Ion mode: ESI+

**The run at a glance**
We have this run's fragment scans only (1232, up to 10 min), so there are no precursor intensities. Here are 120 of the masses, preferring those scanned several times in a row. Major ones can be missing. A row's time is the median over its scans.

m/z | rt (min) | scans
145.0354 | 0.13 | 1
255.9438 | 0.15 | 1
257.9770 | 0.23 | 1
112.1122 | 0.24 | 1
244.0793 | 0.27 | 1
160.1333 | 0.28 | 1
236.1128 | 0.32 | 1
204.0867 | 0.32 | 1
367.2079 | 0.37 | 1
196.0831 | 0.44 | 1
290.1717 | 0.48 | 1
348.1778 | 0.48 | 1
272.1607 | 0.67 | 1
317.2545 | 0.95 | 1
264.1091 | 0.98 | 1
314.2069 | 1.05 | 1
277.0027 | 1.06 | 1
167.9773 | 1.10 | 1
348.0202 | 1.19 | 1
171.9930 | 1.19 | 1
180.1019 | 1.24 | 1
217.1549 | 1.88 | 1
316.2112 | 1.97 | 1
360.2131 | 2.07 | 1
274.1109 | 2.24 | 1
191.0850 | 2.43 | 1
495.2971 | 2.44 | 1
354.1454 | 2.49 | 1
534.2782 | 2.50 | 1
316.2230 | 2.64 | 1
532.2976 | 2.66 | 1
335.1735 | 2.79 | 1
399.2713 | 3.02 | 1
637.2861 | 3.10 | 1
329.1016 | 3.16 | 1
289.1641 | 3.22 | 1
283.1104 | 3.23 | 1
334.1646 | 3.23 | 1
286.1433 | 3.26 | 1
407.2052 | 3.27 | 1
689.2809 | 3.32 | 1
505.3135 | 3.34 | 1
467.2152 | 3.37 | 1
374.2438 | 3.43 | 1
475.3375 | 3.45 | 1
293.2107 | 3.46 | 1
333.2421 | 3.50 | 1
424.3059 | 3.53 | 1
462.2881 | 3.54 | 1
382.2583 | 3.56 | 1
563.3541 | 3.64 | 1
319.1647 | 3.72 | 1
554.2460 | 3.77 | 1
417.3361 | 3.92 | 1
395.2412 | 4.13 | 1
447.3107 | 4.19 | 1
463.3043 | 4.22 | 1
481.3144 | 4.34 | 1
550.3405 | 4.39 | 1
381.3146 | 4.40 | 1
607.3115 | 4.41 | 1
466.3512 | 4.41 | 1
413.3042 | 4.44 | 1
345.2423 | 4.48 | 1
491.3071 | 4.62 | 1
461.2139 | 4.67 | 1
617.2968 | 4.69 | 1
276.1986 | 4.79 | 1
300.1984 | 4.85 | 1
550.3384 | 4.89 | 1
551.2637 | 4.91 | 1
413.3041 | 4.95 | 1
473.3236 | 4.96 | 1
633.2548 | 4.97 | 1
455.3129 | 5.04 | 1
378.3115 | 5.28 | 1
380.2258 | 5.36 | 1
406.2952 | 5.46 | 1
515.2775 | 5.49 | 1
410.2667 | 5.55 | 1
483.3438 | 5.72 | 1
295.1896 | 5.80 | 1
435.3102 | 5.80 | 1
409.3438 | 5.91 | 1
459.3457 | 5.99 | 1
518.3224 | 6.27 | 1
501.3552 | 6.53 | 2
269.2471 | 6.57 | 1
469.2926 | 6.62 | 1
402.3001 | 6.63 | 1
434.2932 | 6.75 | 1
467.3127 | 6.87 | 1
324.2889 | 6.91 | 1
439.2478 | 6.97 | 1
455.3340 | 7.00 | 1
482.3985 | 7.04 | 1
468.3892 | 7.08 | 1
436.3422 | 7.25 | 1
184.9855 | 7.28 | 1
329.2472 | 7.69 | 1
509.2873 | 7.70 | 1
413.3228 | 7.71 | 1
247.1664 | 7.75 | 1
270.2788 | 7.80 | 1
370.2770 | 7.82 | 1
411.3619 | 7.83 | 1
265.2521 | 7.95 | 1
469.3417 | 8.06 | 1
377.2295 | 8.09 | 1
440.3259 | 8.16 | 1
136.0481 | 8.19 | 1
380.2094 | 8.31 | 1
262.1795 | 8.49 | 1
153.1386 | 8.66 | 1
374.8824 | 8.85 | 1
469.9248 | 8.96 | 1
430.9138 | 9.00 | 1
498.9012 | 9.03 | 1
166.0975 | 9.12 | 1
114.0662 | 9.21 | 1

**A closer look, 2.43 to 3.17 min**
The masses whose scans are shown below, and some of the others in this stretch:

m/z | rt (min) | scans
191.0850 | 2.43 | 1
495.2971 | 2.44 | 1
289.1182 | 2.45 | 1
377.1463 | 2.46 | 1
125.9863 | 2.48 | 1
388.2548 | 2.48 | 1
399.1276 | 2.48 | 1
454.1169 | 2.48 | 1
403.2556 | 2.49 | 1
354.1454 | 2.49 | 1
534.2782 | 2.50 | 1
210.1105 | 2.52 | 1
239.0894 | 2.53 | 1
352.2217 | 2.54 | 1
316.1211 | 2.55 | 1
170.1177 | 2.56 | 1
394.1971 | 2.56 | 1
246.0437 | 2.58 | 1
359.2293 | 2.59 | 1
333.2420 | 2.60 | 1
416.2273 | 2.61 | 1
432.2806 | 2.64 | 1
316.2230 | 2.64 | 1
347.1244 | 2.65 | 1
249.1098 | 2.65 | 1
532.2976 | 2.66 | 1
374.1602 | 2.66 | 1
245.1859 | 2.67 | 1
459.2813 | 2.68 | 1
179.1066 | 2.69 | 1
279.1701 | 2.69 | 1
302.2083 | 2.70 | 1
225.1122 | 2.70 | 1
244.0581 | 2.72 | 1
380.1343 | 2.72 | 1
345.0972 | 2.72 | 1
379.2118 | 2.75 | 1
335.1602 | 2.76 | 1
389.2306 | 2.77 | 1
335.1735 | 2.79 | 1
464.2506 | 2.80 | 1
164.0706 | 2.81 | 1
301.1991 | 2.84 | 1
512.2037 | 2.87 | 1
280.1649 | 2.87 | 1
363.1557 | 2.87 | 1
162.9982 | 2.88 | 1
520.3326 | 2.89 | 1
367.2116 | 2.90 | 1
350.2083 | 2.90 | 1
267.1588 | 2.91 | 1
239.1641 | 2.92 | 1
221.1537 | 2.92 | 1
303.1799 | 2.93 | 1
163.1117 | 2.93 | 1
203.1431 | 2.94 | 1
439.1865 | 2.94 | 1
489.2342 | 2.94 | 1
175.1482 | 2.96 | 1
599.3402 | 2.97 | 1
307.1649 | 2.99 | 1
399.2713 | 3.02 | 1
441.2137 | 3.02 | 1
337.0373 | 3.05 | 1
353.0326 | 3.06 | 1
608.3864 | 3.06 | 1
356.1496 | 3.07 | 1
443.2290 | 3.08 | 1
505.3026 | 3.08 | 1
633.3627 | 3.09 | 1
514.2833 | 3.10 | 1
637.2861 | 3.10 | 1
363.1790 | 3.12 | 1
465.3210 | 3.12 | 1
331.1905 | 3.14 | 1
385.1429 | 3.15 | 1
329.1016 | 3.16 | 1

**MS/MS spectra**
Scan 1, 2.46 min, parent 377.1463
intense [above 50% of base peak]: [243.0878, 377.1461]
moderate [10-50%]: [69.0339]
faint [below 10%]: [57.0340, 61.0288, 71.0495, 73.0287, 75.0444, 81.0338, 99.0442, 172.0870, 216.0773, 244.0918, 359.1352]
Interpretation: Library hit: Riboflavin; C17H20N4O6; [M+H]+; Cc1cc2nc3c(O)nc(=O)nc-3n(CC(O)C(O)C(O)CO)c2cc1C.
Annotated peaks:
377.1461 = C17H21N4O6+ (precursor)
359.1352 = C17H19N4O5+ loss of H2O
243.0878 = C12H11N4O2+ from *n1c2nc(=O)nc(O)c-2nc2cc(C)c(C)cc21
216.0773 = C11H10N3O2+
172.0870 = C10H10N3+
99.0442 = C5H7O2+
81.0338 = C5H5O+
75.0444 = C3H7O2+
73.0287 = C3H5O2+
71.0495 = C4H7O+
69.0339 = C4H5O+
61.0288 = C2H5O2+
57.0340 = C3H5O+

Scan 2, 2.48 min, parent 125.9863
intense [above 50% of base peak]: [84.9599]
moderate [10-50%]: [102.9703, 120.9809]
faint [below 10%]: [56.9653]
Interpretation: Probably not a sample metabolite as such: calcium adduct ion, CaC3H4NO2+.

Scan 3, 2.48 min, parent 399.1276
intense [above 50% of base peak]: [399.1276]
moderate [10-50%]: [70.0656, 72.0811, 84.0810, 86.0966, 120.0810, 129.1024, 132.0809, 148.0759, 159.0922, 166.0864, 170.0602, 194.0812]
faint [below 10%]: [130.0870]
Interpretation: Appears at about the same time as scan 1, and together they fit one molecule, C17H20N4O6, as [M+H]+ there and [M+Na]+ here. [M+Na]+ of C17H20N4O6, probably Riboflavin, Cc1cc2nc3c(=O)[nH]c(=O)nc-3n(CC(O)C(O)C(O)CO)c2cc1C. This scan alone may not settle the call.
Annotated peaks:
399.1276 = C17H20N4NaO6+ (precursor)
194.0812 = C10H12NO3+
170.0602 = C11H8NO+
166.0864 = C9H12NO2+
159.0922 = C10H11N2+
148.0759 = C9H10NO+
132.0809 = C9H10N+
130.0870 = C6H12NO2+
129.1024 = C6H13N2O+
120.0810 = C8H10N+
86.0966 = C5H12N+
84.0810 = C5H10N+
72.0811 = C4H10N+
70.0656 = C4H8N+
Structure candidates for C17H20N4O6 [M+Na]+, most likely first:
0.77 Riboflavin, Cc1cc2nc3c(=O)[nH]c(=O)nc-3n(CC(O)C(O)C(O)CO)c2cc1C
0.23 other

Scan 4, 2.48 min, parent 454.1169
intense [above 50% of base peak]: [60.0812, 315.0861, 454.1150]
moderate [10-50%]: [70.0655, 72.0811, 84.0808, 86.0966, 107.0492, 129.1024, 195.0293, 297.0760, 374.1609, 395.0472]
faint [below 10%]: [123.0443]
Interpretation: Neutral losses: SO3 to 374.1609. Fragments with one fitting formula: 129.1024 C6H13N2O+, 123.0443 C7H7O2+, 107.0492 C7H7O+, 86.0966 C5H12N+, 84.0808 C5H10N+, 72.0811 C4H10N+, 70.0655 C4H8N+, 60.0812 C3H10N+. Ranked ion formulas (unconfirmed): C20H24NO9S+, score 0.44. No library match.

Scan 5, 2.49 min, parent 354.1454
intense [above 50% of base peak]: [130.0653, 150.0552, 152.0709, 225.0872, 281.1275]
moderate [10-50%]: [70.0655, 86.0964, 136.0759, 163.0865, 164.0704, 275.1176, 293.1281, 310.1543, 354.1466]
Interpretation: Likely formula C19H19N3O4 ([M+H]+, ion C19H20N3O4+).
Annotated peaks:
354.1466 = C19H20N3O4+ (precursor)
310.1543 = C18H20N3O2+ loss of CO2
293.1281 = C18H17N2O2+ loss of CH3NO2
281.1275 = C17H17N2O2+ loss of C2H3NO2
275.1176 = C18H15N2O+ loss of CH5NO3
225.0872 = C10H13N2O4+
164.0704 = C9H10NO2+
163.0865 = C9H11N2O+
152.0709 = C8H10NO2+
150.0552 = C8H8NO2+
136.0759 = C8H10NO+
130.0653 = C9H8N+
86.0964 = C5H12N+
70.0655 = C4H8N+
Structure candidates for C19H19N3O4 [M+H]+, most likely first:
0.46 Cc1ncc(CO)c(C2NC(C(=O)O)Cc3c2[nH]c2ccccc32)c1O
0.09 Cc1ncc(CO)c(C=NC(Cc2c[nH]c3ccccc23)C(=O)O)c1O
0.03 O=C(O)C1=CC(=CC=NC(Cc2c[nH]c3ccccc23)C(=O)O)CCN1
0.42 other

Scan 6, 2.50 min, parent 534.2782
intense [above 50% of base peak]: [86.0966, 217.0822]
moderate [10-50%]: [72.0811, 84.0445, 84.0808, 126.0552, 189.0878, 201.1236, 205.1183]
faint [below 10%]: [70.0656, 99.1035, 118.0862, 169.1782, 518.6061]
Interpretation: Fragments with one fitting formula: 126.0552 C6H8NO2+, 118.0862 C5H12NO2+, 86.0966 C5H12N+, 84.0808 C5H10N+, 84.0445 C4H6NO+, 72.0811 C4H10N+, 70.0656 C4H8N+. No confident formula. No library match.

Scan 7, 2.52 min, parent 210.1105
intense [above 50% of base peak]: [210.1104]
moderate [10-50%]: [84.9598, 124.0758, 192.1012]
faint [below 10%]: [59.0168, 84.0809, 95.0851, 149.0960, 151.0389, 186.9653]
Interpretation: Neutral losses: H2O to 192.1012. Fragments with one fitting formula: 149.0960 C10H13O+, 95.0851 C7H11+, 84.0809 C5H10N+. No confident formula. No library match.

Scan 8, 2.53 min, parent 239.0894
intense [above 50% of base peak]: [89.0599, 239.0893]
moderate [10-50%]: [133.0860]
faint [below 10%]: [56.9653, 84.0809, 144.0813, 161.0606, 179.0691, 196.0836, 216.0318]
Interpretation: Fragments with one fitting formula: 144.0813 C10H10N+, 133.0860 C6H13O3+, 89.0599 C4H9O2+, 84.0809 C5H10N+. No confident formula. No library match.

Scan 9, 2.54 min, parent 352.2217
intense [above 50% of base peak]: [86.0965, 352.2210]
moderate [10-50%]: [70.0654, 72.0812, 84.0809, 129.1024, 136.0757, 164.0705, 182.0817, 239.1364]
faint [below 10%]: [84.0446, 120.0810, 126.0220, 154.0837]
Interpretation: Best ion formula, uncertain: C16H31N3NaO4+. This scan alone may not settle the call.
Annotated peaks:
352.2210 = C16H31N3NaO4+ (precursor)
239.1364 = C10H20N2NaO3+
182.0817 = C9H12NO3+
164.0705 = C9H10NO2+
154.0837 = C6H13NNaO2+
136.0757 = C8H10NO+
129.1024 = C6H13N2O+
120.0810 = C8H10N+
86.0965 = C5H12N+
84.0809 = C5H10N+
84.0446 = C4H6NO+
72.0812 = C4H10N+
70.0654 = C4H8N+

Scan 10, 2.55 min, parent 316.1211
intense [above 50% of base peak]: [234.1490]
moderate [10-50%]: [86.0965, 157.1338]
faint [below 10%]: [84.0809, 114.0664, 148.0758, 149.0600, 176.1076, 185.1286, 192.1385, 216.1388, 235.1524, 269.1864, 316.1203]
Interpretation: Best ion formula, uncertain: C14H22NO5S+.
Annotated peaks:
316.1203 = C14H22NO5S+ (precursor)
234.1490 = C14H20NO2+ loss of H2O3S
216.1388 = C14H18NO+
192.1385 = C12H18NO+
176.1076 = C11H14NO+
149.0600 = C9H9O2+
148.0758 = C9H10NO+
86.0965 = C5H12N+
84.0809 = C5H10N+

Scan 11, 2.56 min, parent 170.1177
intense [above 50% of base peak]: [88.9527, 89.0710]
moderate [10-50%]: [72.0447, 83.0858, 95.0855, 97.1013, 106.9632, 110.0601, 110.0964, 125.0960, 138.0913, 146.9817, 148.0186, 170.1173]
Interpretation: Best ion formula, uncertain: C9H16NO2+.
Annotated peaks:
170.1173 = C9H16NO2+ (precursor)
138.0913 = C8H12NO+ loss of CH4O
125.0960 = C8H13O+ loss of CH3NO
110.0964 = C7H12N+ loss of C2H4O2
110.0601 = C6H8NO+ loss of C3H8O
97.1013 = C7H13+ loss of C2H3NO2
95.0855 = C7H11+ loss of C2H5NO2
83.0858 = C6H11+ loss of C3H5NO2
72.0447 = C3H6NO+ loss of C6H10O

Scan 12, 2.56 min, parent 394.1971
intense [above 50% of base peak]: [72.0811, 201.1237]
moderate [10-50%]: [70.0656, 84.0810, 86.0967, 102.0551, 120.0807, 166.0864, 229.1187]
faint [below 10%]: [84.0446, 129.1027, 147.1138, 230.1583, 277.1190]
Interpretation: [M+H]+ of C19H27N3O6; a weak lead is Val-Glu-Phe, CC(C)C(N)C(=O)NC(CCC(=O)O)C(=O)NC(Cc1ccccc1)C(=O)O or something close to it. Class: Carboxylic acids and derivatives.
Annotated peaks:
277.1190 = C14H17N2O4+
229.1187 = C10H17N2O4+
201.1237 = C9H17N2O3+
166.0864 = C9H12NO2+
129.1027 = C6H13N2O+
120.0807 = C8H10N+
102.0551 = C4H8NO2+
86.0967 = C5H12N+
84.0810 = C5H10N+
84.0446 = C4H6NO+
72.0811 = C4H10N+
70.0656 = C4H8N+

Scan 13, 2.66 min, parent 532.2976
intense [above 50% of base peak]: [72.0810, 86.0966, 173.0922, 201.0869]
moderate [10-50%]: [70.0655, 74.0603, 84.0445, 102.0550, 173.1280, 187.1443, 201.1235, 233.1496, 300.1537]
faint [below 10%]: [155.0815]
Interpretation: Likely formula C23H41N5O9 ([M+H]+, ion C23H42N5O9+).
Annotated peaks:
233.1496 = C10H21N2O4+
201.1235 = C9H17N2O3+
201.0869 = C8H13N2O4+
187.1443 = C9H19N2O2+
173.1280 = C8H17N2O2+
173.0922 = C7H13N2O3+
155.0815 = C7H11N2O2+
102.0550 = C4H8NO2+
86.0966 = C5H12N+
84.0445 = C4H6NO+
74.0603 = C3H8NO+
72.0810 = C4H10N+
70.0655 = C4H8N+

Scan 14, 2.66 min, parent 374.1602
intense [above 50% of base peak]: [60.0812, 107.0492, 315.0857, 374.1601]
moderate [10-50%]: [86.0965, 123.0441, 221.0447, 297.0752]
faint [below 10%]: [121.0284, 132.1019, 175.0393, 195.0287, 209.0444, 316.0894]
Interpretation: Likely formula C20H23NO6 ([M+H]+, ion C20H24NO6+).
Annotated peaks:
374.1601 = C20H24NO6+ (precursor)
315.0857 = C17H15O6+ loss of C3H9N
297.0752 = C17H13O5+
221.0447 = C11H9O5+
209.0444 = C10H9O5+
195.0287 = C9H7O5+
175.0393 = C10H7O3+
132.1019 = C6H14NO2+
123.0441 = C7H7O2+
121.0284 = C7H5O2+
107.0492 = C7H7O+
86.0965 = C5H12N+
60.0812 = C3H10N+

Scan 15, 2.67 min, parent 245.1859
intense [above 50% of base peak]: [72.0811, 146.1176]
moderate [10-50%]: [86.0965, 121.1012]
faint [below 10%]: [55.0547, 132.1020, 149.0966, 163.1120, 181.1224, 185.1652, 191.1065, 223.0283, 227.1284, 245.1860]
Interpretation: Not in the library, but it fragments like ValylIsoleucine (CCC(C)C(NC(=O)C(N)C(C)C)C(=O)O) offset by +14.0157 = +CH2. That gives C12H24N2O3 ([M+H]+). Treat the relationship as a lead only.
Annotated peaks:
245.1860 = C12H25N2O3+ (precursor)
185.1652 = C10H21N2O+ loss of C2H4O2
146.1176 = C7H16NO2+ loss of C5H9NO
132.1020 = C6H14NO2+
86.0965 = C5H12N+
72.0811 = C4H10N+
55.0547 = C4H7+

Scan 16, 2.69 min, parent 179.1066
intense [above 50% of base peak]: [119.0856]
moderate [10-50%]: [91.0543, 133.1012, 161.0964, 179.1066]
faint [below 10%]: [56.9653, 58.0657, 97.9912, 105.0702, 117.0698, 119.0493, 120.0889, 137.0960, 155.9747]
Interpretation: Ion formula C11H15O2+; adduct and structure open.
Annotated peaks:
179.1066 = C11H15O2+ (precursor)
161.0964 = C11H13O+ loss of H2O
137.0960 = C9H13O+ loss of C2H2O
133.1012 = C10H13+ loss of CH2O2
119.0856 = C9H11+ loss of C2H4O2
119.0493 = C8H7O+ loss of C3H8O
117.0698 = C9H9+ loss of C2H6O2
105.0702 = C8H9+ loss of C3H6O2
91.0543 = C7H7+ loss of C4H8O2

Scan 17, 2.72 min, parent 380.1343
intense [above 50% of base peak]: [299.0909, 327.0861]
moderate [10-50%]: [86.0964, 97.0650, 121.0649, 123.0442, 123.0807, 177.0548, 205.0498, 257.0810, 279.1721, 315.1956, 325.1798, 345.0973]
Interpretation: Likely formula C18H18O8 ([M+NH4]+, ion C18H22NO8+).
Annotated peaks:
345.0973 = C18H17O7+ loss of H2O + NH3
327.0861 = C18H15O6+ loss of 2 H2O + NH3
299.0909 = C17H15O5+
257.0810 = C15H13O4+
205.0498 = C11H9O4+
177.0548 = C10H9O3+
123.0807 = C8H11O+
123.0442 = C7H7O2+
121.0649 = C8H9O+
97.0650 = C6H9O+
Structure candidates for C18H18O8 [M+NH4]+, most likely first:
0.22 2,3-bis[(3,4-dihydroxyphenyl)methyl]butanedioic acid, O=C(O)C(Cc1ccc(O)c(O)c1)C(Cc1ccc(O)c(O)c1)C(=O)O
0.04 2,2-bis[(3,4-dihydroxyphenyl)methyl]butanedioic acid, O=C(O)CC(Cc1ccc(O)c(O)c1)(Cc1ccc(O)c(O)c1)C(=O)O
0.74 other

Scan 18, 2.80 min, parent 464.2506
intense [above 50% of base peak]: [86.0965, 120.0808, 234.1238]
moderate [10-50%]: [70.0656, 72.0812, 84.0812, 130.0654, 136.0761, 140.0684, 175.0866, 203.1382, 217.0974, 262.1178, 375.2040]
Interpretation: Likely formula C22H33N5O6 ([M+H]+, ion C22H34N5O6+). Class: Polypeptides.
Annotated peaks:
375.2040 = C19H27N4O4+ loss of C3H7NO2
262.1178 = C13H16N3O3+
234.1238 = C12H16N3O2+
217.0974 = C12H13N2O2+
175.0866 = C10H11N2O+
140.0684 = C5H8N4O+•
136.0761 = C8H10NO+
130.0654 = C9H8N+
120.0808 = C8H10N+
86.0965 = C5H12N+
84.0812 = C5H10N+
72.0812 = C4H10N+
70.0656 = C4H8N+
Structure candidates for C22H33N5O6 [M+H]+, most likely first:
0.12 CC(C)CC(NC(=O)C(Cc1ccccc1)NC(=O)C(N)CC(N)=O)C(=O)NC(C)C(=O)O (in silico)
0.06 CCC(C)C(NC(=O)C(Cc1ccccc1)NC(=O)C(N)CC(N)=O)C(=O)NC(C)C(=O)O (in silico)
0.82 other

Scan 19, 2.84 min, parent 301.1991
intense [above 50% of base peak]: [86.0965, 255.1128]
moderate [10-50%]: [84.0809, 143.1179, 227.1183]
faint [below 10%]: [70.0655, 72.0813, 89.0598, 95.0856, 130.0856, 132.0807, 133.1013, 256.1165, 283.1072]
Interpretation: Fragments with one fitting formula: 143.1179 C7H15N2O+, 133.1013 C10H13+, 132.0807 C9H10N+, 95.0856 C7H11+, 89.0598 C4H9O2+, 86.0965 C5H12N+, 84.0809 C5H10N+, 72.0813 C4H10N+, 70.0655 C4H8N+. No confident formula. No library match.

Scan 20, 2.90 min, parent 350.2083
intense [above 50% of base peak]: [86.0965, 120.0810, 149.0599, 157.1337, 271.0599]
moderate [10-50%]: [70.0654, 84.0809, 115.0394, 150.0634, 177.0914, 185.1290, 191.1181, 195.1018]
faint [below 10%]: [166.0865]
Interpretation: Likely formula C18H27N3O4 ([M+H]+, ion C18H28N3O4+). Class: Polypeptides.
Annotated peaks:
195.1018 = C11H15O3+
191.1181 = C11H15N2O+
185.1290 = C9H17N2O2+
177.0914 = C11H13O2+
166.0865 = C9H12NO2+
157.1337 = C8H17N2O+
149.0599 = C9H9O2+
120.0810 = C8H10N+
115.0394 = C5H7O3+
86.0965 = C5H12N+
84.0809 = C5H10N+
70.0654 = C4H8N+

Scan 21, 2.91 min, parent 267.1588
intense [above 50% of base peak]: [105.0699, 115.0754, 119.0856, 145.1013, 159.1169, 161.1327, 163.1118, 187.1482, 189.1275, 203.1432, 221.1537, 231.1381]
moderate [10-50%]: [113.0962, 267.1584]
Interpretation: Ion formula C15H23O4+; adduct and structure open.
Annotated peaks:
267.1584 = C15H23O4+ (precursor)
231.1381 = C15H19O2+ loss of 2 H2O
221.1537 = C14H21O2+ loss of CH2O2
203.1432 = C14H19O+ loss of CH2O2 + H2O
189.1275 = C13H17O+ loss of C2H6O3
187.1482 = C14H19+ loss of CH4O4
163.1118 = C11H15O+
161.1327 = C12H17+
159.1169 = C12H15+
145.1013 = C11H13+
119.0856 = C9H11+
115.0754 = C6H11O2+
113.0962 = C7H13O+
105.0699 = C8H9+

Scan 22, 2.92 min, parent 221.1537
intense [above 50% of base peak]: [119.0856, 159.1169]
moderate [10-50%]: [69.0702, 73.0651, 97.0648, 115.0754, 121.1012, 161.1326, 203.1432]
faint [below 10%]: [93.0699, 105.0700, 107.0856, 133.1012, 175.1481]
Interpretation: Ion formula C14H21O2+; adduct and structure open.
Annotated peaks:
203.1432 = C14H19O+ loss of H2O
175.1481 = C13H19+ loss of CH2O2
161.1326 = C12H17+ loss of C2H4O2
159.1169 = C12H15+ loss of C2H6O2
133.1012 = C10H13+ loss of C4H8O2
121.1012 = C9H13+
119.0856 = C9H11+
115.0754 = C6H11O2+
107.0856 = C8H11+
105.0700 = C8H9+
97.0648 = C6H9O+
93.0699 = C7H9+
73.0651 = C4H9O+
69.0702 = C5H9+

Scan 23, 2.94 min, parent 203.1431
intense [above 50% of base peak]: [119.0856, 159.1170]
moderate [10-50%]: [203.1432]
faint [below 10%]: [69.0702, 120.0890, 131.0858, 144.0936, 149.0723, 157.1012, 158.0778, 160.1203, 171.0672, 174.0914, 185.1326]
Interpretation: Ion formula C14H19O+; adduct and structure open.
Annotated peaks:
203.1432 = C14H19O+ (precursor)
159.1170 = C12H15+ loss of C2H4O
119.0856 = C9H11+ loss of C5H8O

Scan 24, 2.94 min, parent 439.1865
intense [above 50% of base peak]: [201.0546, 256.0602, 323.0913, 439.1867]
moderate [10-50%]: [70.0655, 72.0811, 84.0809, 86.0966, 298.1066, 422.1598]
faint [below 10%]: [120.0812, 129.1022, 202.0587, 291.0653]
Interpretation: Best ion formula, uncertain: C24H27N2O6+.
Annotated peaks:
439.1867 = C24H27N2O6+ (precursor)
422.1598 = C24H24NO6+ loss of NH3
323.0913 = C19H15O5+
298.1066 = C17H16NO4+
291.0653 = C18H11O4+
256.0602 = C14H10NO4+
201.0546 = C12H9O3+
129.1022 = C6H13N2O+
120.0812 = C8H10N+
86.0966 = C5H12N+
84.0809 = C5H10N+
72.0811 = C4H10N+
70.0655 = C4H8N+

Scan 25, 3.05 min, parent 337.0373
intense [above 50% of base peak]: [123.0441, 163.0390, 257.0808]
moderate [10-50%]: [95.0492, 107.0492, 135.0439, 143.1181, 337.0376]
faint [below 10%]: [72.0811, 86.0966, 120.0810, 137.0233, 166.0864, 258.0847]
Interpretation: Likely formula C15H12O7S ([M+H]+, ion C15H13O7S+).
Annotated peaks:
337.0376 = C15H13O7S+ (precursor)
257.0808 = C15H13O4+ loss of SO3
163.0390 = C9H7O3+
137.0233 = C7H5O3+
135.0439 = C8H7O2+
123.0441 = C7H7O2+
107.0492 = C7H7O+
95.0492 = C6H7O+
Structure candidates for C15H12O7S [M+H]+, most likely first:
0.09 O=C1c2ccc(O)cc2OCC1c1ccc(OS(=O)(=O)O)cc1 (in silico)
0.06 O=C1c2ccc(OS(=O)(=O)O)cc2OCC1c1ccc(O)cc1 (in silico)
0.85 other

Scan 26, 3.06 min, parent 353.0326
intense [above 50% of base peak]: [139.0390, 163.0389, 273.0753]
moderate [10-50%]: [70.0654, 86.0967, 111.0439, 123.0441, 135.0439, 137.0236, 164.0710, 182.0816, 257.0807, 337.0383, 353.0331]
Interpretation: Neutral losses: SO3 to 273.0753. Fragments with one fitting formula: 139.0390 C7H7O3+, 123.0441 C7H7O2+, 111.0439 C6H7O2+, 86.0967 C5H12N+, 70.0654 C4H8N+. No confident formula. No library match.

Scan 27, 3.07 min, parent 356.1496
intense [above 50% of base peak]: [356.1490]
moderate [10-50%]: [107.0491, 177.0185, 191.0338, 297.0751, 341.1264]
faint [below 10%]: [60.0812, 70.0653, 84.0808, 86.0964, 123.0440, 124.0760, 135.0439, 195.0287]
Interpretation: Best ion formula, uncertain: C20H22NO5+.
Annotated peaks:
356.1490 = C20H22NO5+ (precursor)
341.1264 = C19H19NO5+•
297.0751 = C17H13O5+ loss of C3H9N
195.0287 = C9H7O5+
191.0338 = C10H7O4+
177.0185 = C9H5O4+
135.0439 = C8H7O2+
124.0760 = C7H10NO+
123.0440 = C7H7O2+
107.0491 = C7H7O+
86.0964 = C5H12N+
84.0808 = C5H10N+
70.0653 = C4H8N+
60.0812 = C3H10N+

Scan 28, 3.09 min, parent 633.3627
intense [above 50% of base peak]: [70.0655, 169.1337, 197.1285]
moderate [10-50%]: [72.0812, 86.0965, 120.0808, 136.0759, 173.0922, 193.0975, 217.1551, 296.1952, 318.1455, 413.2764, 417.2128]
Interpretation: Likely formula C31H48N6O8 ([M+H]+, ion C31H49N6O8+). Class: Polypeptides.
Annotated peaks:
417.2128 = C21H29N4O5+
413.2764 = C20H37N4O5+
318.1455 = C16H20N3O4+
217.1551 = C10H21N2O3+
197.1285 = C10H17N2O2+
193.0975 = C10H13N2O2+
173.0922 = C7H13N2O3+
169.1337 = C9H17N2O+
136.0759 = C8H10NO+
120.0808 = C8H10N+
86.0965 = C5H12N+
72.0812 = C4H10N+
70.0655 = C4H8N+
Structure candidates for C31H48N6O8 [M+H]+, most likely first:
0.22 CC(C)C(NC(=O)C(NC(=O)C(NC(=O)C1CCCN1C(=O)C(Cc1ccc(O)cc1)NC(=O)CN)C(C)C)C(C)C)C(=O)O (in silico)
0.78 other

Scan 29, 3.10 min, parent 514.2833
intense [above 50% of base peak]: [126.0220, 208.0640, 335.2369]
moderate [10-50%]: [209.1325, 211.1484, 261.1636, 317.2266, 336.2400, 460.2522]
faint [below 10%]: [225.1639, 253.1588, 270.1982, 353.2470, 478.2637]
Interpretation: Ion formula C26H44NO7S+; adduct and structure open. Class: Steroids and steroid derivatives.
Annotated peaks:
478.2637 = C26H40NO5S+ loss of 2 H2O
460.2522 = C26H38NO4S+ loss of 3 H2O
353.2470 = C24H33O2+
335.2369 = C24H31O+
317.2266 = C24H29+
261.1636 = C20H21+
253.1588 = C18H21O+
225.1639 = C17H21+
211.1484 = C16H19+
209.1325 = C16H17+
208.0640 = C7H14NO4S+
126.0220 = C2H8NO3S+

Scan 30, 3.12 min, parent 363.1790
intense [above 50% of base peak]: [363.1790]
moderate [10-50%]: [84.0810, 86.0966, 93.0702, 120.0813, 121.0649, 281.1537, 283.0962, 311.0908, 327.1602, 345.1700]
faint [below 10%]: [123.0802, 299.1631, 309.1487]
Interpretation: Neutral losses: 3 H2O to 309.1487, CH2O2 + H2O to 299.1631. Fragments with one fitting formula: 121.0649 C8H9O+, 120.0813 C8H10N+, 93.0702 C7H9+, 86.0966 C5H12N+, 84.0810 C5H10N+. No confident formula. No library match.

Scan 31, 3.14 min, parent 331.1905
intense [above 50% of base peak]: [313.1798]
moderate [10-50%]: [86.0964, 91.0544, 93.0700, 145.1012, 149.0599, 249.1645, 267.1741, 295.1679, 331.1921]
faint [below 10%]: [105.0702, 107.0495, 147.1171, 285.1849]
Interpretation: Formula only (level 4): ion C20H27O4+; adduct uncertain.
Annotated peaks:
331.1921 = C20H27O4+ (precursor)
313.1798 = C20H25O3+ loss of H2O
285.1849 = C19H25O2+ loss of CH2O2
267.1741 = C19H23O+ loss of CH2O2 + H2O
249.1645 = C19H21+
149.0599 = C9H9O2+
147.1171 = C11H15+
145.1012 = C11H13+
107.0495 = C7H7O+
105.0702 = C8H9+
93.0700 = C7H9+
91.0544 = C7H7+

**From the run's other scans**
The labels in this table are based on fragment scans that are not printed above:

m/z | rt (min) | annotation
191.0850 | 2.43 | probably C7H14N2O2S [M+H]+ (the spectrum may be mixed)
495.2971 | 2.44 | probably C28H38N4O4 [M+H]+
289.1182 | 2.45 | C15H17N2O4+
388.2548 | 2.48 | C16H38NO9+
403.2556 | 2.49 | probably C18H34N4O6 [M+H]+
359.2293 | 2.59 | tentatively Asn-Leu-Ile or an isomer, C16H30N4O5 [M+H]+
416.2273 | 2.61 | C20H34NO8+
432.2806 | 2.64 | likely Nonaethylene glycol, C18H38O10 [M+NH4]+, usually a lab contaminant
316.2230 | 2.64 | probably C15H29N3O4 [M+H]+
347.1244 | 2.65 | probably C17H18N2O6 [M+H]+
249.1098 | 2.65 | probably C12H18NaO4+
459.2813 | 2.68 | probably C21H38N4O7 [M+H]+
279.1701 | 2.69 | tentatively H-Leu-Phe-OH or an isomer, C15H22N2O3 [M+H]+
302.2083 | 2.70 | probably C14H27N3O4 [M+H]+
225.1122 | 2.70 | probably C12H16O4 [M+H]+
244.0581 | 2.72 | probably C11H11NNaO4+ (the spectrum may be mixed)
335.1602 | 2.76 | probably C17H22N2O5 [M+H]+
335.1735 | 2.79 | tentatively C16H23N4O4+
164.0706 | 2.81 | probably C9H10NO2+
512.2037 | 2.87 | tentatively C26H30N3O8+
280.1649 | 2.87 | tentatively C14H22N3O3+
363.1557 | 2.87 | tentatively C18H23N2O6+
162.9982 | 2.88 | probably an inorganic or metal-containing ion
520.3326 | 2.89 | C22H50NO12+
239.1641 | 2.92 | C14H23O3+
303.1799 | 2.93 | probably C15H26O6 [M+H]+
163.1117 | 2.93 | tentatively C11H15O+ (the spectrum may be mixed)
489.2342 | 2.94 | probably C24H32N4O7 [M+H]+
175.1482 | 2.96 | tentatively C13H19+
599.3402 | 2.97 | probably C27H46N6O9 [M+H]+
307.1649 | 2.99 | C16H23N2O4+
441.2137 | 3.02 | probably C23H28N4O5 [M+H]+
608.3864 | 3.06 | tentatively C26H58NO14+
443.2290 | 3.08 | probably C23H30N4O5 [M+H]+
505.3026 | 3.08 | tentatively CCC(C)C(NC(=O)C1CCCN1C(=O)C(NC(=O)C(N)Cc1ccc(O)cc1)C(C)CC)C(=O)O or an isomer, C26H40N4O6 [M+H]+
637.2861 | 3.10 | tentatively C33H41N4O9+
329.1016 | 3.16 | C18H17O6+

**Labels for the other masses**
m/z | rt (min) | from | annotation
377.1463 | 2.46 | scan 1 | putatively Riboflavin, C17H20N4O6 [M+H]+
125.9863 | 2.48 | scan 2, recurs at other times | probably a calcium adduct ion (perhaps background, or a peak's tail)
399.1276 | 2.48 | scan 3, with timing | probably [M+Na]+ of the molecule that gives 377.1463 (putatively Riboflavin)
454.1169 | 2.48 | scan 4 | no label
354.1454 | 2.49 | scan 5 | probably C19H19N3O4 [M+H]+
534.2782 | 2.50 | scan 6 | no label
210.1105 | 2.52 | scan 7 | no label
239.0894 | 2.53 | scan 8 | no label
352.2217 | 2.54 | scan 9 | tentatively C16H31N3NaO4+
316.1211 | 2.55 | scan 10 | tentatively C14H22NO5S+
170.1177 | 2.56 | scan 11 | tentatively C9H16NO2+
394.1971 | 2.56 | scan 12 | tentatively Val-Glu-Phe or an isomer, C19H27N3O6 [M+H]+
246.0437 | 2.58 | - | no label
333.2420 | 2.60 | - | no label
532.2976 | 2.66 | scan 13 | probably C23H41N5O9 [M+H]+
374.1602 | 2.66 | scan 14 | probably C20H23NO6 [M+H]+
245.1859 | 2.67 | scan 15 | probably C12H24N2O3 [M+H]+
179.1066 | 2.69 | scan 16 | C11H15O2+
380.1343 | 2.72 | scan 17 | probably C18H18O8 [M+NH4]+
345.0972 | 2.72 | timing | probably [M+H-H2O]+ of the molecule that gives 380.1343 (C18H18O8)
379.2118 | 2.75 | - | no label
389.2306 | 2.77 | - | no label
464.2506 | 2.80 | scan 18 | probably C22H33N5O6 [M+H]+
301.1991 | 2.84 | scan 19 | no label
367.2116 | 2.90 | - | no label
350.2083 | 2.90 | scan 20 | probably C18H27N3O4 [M+H]+
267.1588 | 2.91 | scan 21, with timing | probably [M+H-2H2O]+ of the molecule that gives 303.1799 (C15H26O6)
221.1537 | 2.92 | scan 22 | C14H21O2+
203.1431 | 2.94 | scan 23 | C14H19O+
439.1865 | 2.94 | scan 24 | tentatively C24H27N2O6+
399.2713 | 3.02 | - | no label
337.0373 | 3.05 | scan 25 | probably C15H12O7S [M+H]+
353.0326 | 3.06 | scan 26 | no label
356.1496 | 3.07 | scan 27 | tentatively C20H22NO5+
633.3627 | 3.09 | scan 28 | probably C31H48N6O8 [M+H]+
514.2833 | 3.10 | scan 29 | C26H44NO7S+
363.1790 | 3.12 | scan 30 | no label
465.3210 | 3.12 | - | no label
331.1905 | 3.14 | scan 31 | C20H27O4+
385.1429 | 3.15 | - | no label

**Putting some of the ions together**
- At 2.46 min, 2 masses probably come from one molecule, putatively Riboflavin (C17H20N4O6): 377.1463 [M+H]+ and 399.1276 [M+Na]+.
- At 2.72 min, 2 masses probably come from one molecule, C18H18O8: 380.1343 [M+NH4]+ and 345.0972 [M+H-H2O]+.
- At 2.93 min, 2 masses probably come from one molecule, C15H26O6: 303.1799 [M+H]+ and 267.1588 [M+H-2H2O]+.